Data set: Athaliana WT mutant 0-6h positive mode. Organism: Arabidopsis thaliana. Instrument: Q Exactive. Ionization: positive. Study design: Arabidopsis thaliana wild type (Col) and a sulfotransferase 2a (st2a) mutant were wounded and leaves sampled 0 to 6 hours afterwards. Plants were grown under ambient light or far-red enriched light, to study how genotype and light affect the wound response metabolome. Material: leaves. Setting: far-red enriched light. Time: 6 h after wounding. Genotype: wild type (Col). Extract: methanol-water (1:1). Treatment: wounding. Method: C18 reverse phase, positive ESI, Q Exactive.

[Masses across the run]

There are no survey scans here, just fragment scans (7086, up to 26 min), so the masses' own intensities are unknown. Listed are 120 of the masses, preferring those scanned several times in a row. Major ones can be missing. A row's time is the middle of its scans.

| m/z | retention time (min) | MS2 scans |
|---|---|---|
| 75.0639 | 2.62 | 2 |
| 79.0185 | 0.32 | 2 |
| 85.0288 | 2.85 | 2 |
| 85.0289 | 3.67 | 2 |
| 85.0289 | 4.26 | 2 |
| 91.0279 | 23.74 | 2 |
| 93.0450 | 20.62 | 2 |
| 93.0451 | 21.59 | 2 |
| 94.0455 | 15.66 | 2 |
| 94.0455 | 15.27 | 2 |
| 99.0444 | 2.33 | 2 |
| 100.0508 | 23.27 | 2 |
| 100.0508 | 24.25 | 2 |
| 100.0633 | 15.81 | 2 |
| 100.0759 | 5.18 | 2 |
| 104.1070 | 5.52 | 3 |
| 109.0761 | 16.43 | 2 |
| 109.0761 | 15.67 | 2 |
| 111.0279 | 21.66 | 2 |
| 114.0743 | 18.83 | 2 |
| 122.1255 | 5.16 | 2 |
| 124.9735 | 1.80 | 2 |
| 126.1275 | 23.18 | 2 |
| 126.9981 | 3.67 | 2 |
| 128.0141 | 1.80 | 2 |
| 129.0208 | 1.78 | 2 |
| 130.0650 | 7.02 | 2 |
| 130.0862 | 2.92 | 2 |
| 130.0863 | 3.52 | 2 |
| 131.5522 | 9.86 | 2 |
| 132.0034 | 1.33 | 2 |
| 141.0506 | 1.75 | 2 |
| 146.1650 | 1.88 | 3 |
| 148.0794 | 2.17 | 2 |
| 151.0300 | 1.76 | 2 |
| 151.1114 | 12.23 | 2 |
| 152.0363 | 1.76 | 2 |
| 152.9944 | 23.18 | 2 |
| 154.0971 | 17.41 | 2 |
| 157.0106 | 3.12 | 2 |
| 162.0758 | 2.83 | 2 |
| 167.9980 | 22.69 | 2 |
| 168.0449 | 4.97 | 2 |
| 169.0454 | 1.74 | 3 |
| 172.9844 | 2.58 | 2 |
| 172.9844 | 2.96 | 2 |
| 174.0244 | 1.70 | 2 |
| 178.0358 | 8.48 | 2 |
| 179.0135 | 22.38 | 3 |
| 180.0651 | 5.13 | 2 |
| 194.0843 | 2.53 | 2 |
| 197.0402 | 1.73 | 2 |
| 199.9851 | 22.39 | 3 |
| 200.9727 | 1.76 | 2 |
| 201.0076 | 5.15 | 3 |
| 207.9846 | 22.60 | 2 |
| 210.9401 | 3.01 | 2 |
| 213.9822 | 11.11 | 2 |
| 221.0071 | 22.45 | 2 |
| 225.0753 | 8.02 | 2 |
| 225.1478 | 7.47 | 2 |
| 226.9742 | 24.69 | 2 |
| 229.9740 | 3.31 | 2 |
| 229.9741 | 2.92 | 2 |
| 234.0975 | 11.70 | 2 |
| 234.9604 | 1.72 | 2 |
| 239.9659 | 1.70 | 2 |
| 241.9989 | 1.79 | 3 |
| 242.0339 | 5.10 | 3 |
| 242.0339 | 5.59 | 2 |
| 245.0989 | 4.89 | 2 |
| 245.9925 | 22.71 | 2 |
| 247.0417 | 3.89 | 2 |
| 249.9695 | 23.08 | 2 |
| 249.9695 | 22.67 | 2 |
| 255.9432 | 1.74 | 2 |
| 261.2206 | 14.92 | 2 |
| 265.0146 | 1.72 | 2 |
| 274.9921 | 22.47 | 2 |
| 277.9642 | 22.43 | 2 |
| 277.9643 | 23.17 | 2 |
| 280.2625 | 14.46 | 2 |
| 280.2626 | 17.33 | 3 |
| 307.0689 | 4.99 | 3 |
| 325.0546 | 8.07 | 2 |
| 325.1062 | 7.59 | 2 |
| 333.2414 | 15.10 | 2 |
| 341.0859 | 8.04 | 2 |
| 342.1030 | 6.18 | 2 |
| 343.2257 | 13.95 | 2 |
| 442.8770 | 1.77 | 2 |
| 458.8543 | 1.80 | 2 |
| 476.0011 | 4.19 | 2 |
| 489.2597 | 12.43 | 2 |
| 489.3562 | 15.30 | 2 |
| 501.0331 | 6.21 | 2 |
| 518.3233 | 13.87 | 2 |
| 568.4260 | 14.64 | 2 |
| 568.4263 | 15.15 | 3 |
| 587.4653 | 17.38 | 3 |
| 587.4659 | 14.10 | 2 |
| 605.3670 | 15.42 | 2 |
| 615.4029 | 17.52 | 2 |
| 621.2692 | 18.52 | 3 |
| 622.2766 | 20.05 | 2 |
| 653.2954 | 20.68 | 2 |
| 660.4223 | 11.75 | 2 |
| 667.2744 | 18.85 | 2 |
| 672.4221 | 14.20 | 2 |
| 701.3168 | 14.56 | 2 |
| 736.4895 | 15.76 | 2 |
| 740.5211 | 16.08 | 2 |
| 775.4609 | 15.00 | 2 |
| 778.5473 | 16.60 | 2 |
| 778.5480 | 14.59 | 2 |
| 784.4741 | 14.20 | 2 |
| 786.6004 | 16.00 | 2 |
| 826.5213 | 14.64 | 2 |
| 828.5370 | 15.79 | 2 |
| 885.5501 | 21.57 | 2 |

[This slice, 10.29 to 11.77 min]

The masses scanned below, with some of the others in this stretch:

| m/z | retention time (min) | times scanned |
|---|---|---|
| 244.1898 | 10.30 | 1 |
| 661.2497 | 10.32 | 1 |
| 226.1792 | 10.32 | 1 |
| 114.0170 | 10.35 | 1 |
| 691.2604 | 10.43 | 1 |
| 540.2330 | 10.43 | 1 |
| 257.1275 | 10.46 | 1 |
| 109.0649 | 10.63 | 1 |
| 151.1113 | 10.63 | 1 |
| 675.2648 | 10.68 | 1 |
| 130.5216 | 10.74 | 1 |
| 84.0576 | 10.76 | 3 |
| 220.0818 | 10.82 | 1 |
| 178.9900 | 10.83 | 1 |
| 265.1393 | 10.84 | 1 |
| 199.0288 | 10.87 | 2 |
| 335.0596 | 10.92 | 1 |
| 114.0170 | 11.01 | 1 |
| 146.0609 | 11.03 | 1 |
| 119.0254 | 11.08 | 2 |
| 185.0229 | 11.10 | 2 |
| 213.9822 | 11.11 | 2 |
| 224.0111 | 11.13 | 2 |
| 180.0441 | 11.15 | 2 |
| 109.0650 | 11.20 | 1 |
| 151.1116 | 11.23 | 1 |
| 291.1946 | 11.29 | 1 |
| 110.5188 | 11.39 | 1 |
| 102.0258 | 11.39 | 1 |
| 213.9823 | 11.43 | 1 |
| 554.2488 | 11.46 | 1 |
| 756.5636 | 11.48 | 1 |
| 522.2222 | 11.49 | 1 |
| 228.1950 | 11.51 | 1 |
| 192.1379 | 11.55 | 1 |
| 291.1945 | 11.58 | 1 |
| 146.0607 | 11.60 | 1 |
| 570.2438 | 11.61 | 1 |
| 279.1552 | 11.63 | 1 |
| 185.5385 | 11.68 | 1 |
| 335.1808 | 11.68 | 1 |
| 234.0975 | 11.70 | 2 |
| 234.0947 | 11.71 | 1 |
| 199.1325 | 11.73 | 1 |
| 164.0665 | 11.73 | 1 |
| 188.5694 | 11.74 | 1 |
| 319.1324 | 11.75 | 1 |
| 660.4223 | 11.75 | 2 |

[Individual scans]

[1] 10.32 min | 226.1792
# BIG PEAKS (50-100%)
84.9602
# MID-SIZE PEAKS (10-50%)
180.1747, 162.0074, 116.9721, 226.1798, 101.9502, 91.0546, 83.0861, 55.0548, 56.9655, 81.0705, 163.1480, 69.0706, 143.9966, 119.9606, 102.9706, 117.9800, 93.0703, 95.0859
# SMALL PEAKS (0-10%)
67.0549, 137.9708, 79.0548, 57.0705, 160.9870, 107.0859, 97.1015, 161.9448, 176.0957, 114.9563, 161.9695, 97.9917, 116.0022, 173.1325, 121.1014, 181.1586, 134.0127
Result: Best ion formula, uncertain: C13H24NO2+. The call may need more than this one scan. Much of the strong signal is not assigned to this ion.

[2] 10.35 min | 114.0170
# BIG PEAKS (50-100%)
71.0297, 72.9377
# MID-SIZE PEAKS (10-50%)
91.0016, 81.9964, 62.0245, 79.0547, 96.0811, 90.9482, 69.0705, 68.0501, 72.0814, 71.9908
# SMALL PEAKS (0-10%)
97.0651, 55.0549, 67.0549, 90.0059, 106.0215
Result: No formula scored well. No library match.

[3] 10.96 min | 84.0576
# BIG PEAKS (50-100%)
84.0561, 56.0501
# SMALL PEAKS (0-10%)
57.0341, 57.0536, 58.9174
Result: Best ion formula, uncertain: C3H6N3+.

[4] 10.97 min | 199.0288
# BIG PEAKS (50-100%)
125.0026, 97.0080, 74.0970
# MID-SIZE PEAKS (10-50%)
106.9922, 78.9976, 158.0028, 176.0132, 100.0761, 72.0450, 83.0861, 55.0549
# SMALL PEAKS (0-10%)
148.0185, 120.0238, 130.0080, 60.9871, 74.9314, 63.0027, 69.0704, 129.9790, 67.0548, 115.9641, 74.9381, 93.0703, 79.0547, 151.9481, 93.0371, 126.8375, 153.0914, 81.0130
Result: Fragments with one fitting formula: 72.0450 C3H6NO+, 55.0549 C4H7+. No formula scored well. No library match.

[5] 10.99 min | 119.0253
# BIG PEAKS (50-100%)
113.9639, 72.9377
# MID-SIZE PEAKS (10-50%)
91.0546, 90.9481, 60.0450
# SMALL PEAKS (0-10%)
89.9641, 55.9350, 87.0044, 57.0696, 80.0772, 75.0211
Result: No formula scored well. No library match.

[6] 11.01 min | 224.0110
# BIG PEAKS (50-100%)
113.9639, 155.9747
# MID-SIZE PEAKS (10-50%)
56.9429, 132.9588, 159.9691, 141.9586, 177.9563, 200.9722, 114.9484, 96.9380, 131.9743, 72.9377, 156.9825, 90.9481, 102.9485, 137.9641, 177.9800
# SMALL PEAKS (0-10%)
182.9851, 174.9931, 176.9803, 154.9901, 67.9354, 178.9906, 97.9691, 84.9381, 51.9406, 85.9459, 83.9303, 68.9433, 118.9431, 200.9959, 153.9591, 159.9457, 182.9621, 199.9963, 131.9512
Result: Likely inorganic or metal-containing ion.

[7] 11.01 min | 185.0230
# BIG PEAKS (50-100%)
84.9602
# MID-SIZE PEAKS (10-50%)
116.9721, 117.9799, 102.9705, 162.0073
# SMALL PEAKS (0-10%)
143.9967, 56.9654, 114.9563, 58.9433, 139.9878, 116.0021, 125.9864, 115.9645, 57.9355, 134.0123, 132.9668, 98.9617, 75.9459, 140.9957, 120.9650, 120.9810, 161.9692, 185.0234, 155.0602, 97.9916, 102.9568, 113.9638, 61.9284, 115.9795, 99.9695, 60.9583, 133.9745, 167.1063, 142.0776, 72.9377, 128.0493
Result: Likely inorganic or metal-containing ion.

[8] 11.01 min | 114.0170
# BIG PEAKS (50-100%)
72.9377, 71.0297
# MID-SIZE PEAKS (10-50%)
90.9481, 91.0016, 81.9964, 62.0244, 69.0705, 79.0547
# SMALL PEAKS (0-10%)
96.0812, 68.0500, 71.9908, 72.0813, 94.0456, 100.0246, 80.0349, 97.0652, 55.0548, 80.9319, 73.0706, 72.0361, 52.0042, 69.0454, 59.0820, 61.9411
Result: No formula scored well. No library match.

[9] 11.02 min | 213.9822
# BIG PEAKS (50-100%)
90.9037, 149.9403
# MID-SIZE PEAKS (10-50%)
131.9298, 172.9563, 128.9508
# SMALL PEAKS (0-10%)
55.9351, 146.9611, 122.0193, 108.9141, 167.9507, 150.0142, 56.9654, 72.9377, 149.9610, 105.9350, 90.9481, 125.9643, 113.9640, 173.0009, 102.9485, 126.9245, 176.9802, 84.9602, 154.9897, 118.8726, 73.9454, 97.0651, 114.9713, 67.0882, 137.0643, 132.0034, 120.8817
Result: Likely inorganic or metal-containing ion.

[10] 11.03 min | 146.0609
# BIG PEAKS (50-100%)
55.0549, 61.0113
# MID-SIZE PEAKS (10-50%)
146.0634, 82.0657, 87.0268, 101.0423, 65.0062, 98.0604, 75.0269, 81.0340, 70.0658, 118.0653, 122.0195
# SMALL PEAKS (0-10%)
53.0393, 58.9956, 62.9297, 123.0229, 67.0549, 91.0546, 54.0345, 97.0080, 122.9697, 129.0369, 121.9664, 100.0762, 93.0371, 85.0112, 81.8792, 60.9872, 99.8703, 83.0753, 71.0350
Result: Ion C6H12NOS+, likely [M+H]+ of C6H11NOS; structure open.
Fragment ions: 53.0393: C4H5+ loss of C2H7NOS; 54.0345: C3H4N+ loss of C3H8OS; 55.0549: C4H7+ loss of C2H5NOS; 58.9956: C2H3S+ loss of C4H9NO; 61.0113: C2H5S+ loss of C4H7NO; 65.0062: CH5OS+ loss of C5H7N; 67.0549: C5H7+ loss of CH5NOS; 70.0658: C4H8N+ loss of C2H4OS; 75.0269: C3H7S+ loss of C3H5NO; 81.0340: C5H5O+; 82.0657: C5H8N+ loss of CH4OS; 87.0268: C4H7S+ loss of C2H5NO; 98.0604: C5H8NO+ loss of CH4S; 101.0423: C5H9S+ loss of CH3NO; 129.0369: C6H9OS+ loss of NH3; 146.0634: C6H12NOS+ precursor

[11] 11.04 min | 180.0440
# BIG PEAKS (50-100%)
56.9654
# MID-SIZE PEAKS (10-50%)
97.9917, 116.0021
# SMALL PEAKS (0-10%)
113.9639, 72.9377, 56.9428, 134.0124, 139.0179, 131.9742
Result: Reads as calcium adduct ion (CaC6H10N3O+).

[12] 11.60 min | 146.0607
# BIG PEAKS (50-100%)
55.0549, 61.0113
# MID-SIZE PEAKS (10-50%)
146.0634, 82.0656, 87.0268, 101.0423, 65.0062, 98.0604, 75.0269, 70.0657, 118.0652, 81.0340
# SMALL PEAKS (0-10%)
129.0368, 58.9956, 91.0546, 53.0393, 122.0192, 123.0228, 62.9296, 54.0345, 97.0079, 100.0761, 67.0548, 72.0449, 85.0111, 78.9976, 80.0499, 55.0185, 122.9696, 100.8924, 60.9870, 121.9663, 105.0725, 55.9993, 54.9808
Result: Ion C6H12NOS+, likely [M+H]+ of C6H11NOS; structure open.
Fragment ions: 53.0393: C4H5+ loss of C2H7NOS; 54.0345: C3H4N+ loss of C3H8OS; 55.0549: C4H7+ loss of C2H5NOS; 58.9956: C2H3S+ loss of C4H9NO; 61.0113: C2H5S+ loss of C4H7NO; 65.0062: CH5OS+ loss of C5H7N; 67.0548: C5H7+ loss of CH5NOS; 70.0657: C4H8N+ loss of C2H4OS; 75.0269: C3H7S+ loss of C3H5NO; 81.0340: C5H5O+; 82.0656: C5H8N+ loss of CH4OS; 87.0268: C4H7S+ loss of C2H5NO; 98.0604: C5H8NO+ loss of CH4S; 100.0761: C5H10NO+ loss of CH2S; 101.0423: C5H9S+ loss of CH3NO; 129.0368: C6H9OS+ loss of NH3; 146.0634: C6H12NOS+ precursor

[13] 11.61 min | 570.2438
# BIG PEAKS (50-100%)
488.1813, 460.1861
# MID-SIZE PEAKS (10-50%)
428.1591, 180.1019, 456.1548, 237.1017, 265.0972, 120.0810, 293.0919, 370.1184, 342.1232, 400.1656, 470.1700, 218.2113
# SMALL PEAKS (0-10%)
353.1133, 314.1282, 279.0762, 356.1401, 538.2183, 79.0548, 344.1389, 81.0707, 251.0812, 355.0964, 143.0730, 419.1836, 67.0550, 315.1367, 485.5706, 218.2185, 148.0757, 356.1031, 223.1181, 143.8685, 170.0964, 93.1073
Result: Fragments with one fitting formula: 170.0964 C12H12N+, 120.0810 C8H10N+, 81.0707 C6H9+, 79.0548 C6H7+, 67.0550 C5H7+. Ranked ion formulas (unconfirmed): C29H36N3O9+ 0.17. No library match.

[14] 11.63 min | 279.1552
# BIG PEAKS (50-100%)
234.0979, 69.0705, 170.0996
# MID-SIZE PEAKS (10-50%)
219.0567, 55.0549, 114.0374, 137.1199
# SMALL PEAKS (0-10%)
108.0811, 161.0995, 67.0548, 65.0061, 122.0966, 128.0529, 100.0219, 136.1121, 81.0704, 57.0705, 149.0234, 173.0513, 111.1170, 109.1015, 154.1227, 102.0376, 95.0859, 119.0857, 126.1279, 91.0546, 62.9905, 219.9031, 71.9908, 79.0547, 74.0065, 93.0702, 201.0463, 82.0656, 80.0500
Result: Neutral losses: C2H7N to 234.0979. Fragments with one fitting formula: 69.0705 C5H9+, 67.0548 C5H7+, 55.0549 C4H7+. Ranked ion formulas (unconfirmed): C12H27N2OS2+ 0.31. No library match.

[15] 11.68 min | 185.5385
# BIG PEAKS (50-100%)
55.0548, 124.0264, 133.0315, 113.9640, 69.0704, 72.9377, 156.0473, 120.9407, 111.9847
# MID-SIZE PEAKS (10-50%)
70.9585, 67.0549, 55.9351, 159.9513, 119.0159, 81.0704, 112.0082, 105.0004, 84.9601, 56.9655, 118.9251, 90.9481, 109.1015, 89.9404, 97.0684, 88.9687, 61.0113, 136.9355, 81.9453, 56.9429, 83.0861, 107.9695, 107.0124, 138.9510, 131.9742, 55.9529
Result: No formula scored well. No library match.

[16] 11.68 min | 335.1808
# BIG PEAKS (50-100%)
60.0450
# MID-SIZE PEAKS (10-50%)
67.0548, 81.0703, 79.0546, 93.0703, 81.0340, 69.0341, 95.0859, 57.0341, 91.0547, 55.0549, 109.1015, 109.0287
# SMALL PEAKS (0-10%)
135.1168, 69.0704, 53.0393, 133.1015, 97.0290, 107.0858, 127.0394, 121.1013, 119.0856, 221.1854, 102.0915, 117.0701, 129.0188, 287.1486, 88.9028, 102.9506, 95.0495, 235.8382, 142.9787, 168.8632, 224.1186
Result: Ranked ion formulas (unconfirmed): C14H27N2O7+ 0.69. If C14H27N2O7+: peaks explained: 135.1168 C10H15+, 133.1015 C10H13+, 129.0188 C5H5O4+, 127.0394 C6H7O3+, 121.1013 C9H13+, 119.0856 C9H11+, 117.0701 C9H9+, 109.1015 C8H13+, 109.0287 C6H5O2+, 107.0858 C8H11+, 102.0915 C5H12NO+, 97.0290 C5H5O2+, 95.0859 C7H11+, 95.0495 C6H7O+, 93.0703 C7H9+, 91.0547 C7H7+, 81.0703 C6H9+, 81.0340 C5H5O+, 79.0546 C6H7+, 69.0704 C5H9+, 69.0341 C4H5O+, 67.0548 C5H7+, 60.0450 C2H6NO+, 57.0341 C3H5O+, 55.0549 C4H7+, 53.0393 C4H5+. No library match.

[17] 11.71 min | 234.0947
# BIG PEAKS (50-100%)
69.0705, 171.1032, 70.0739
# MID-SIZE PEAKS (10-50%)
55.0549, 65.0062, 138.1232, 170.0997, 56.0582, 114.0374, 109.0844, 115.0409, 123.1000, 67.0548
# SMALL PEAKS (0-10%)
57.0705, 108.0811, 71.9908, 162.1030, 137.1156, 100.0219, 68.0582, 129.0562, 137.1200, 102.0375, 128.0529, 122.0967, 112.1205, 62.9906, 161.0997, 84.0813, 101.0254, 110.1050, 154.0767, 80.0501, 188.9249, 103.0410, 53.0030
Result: Fragments with one fitting formula: 162.1030 C9H12N3+, 108.0811 C7H10N+, 69.0705 C5H9+, 67.0548 C5H7+, 57.0705 C4H9+, 55.0549 C4H7+. No formula scored well. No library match.

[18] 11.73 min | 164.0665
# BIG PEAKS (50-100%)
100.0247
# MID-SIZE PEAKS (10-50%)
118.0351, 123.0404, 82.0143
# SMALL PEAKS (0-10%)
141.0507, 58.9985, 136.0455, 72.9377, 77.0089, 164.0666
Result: Reads as magnesium adduct ion (MgC6H10N3O+).

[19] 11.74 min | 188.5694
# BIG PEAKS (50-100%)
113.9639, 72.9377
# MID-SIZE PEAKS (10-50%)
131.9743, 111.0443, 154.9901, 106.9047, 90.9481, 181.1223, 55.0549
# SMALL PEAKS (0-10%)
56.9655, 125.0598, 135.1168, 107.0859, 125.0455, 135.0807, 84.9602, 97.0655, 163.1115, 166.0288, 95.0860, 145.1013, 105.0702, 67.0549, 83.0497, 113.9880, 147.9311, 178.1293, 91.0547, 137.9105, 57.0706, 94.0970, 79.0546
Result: No formula scored well. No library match.

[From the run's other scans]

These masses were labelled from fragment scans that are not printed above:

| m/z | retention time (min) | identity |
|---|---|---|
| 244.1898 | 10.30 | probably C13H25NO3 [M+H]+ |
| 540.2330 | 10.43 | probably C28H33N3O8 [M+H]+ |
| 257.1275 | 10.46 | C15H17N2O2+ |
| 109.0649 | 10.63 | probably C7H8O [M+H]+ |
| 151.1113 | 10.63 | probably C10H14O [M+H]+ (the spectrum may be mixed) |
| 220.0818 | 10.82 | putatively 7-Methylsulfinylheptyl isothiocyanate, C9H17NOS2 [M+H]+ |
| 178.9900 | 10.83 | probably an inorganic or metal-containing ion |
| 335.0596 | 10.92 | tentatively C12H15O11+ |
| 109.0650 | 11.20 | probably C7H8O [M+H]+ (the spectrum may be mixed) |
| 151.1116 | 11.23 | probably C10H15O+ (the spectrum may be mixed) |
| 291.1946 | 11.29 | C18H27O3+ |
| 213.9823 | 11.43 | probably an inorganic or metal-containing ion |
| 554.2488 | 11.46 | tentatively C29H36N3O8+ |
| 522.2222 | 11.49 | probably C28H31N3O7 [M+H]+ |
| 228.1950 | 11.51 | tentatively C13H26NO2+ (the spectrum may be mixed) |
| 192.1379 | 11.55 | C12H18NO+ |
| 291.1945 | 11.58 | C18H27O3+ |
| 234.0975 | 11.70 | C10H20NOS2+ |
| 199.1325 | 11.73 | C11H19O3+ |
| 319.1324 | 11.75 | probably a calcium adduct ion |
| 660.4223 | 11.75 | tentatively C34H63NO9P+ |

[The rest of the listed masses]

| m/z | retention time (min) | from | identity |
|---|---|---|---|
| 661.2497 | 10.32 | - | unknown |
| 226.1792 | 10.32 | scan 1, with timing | probably [M+H-H2O]+ of the molecule that gives 244.1898 (C13H25NO3) |
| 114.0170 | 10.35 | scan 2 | unknown |
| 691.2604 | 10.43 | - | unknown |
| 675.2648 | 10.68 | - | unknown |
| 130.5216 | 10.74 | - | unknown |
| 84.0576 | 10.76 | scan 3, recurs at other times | tentatively C3H6N3+ (perhaps background, or a peak's tail) |
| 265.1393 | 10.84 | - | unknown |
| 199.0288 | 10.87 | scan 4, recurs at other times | unknown (perhaps background, or a peak's tail) |
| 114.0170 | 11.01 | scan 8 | unknown |
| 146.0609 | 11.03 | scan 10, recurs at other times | probably C6H11NOS [M+H]+ (perhaps background, or a peak's tail) |
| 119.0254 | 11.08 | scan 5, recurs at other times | unknown (perhaps background, or a peak's tail) |
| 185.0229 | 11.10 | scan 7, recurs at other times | probably an inorganic or metal-containing ion (perhaps background, or a peak's tail) |
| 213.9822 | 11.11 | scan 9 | probably an inorganic or metal-containing ion |
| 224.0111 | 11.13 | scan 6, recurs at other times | probably an inorganic or metal-containing ion (perhaps background, or a peak's tail) |
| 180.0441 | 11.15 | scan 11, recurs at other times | probably a calcium adduct ion (perhaps background, or a peak's tail) |
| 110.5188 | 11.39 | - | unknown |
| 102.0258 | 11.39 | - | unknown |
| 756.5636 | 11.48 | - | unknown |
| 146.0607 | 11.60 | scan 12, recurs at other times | probably C6H11NOS [M+H]+ (perhaps background, or a peak's tail) |
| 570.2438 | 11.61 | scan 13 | unknown |
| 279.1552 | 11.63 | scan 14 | unknown |
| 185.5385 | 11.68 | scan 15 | unknown |
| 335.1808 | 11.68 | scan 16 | unknown |
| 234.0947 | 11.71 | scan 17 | unknown |
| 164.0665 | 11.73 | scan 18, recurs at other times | probably a magnesium adduct ion (perhaps background, or a peak's tail) |
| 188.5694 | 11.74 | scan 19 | unknown |

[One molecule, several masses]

- At 10.30 min, 2 masses probably come from one molecule, C13H25NO3: 244.1898 [M+H]+ and 226.1792 [M+H-H2O]+.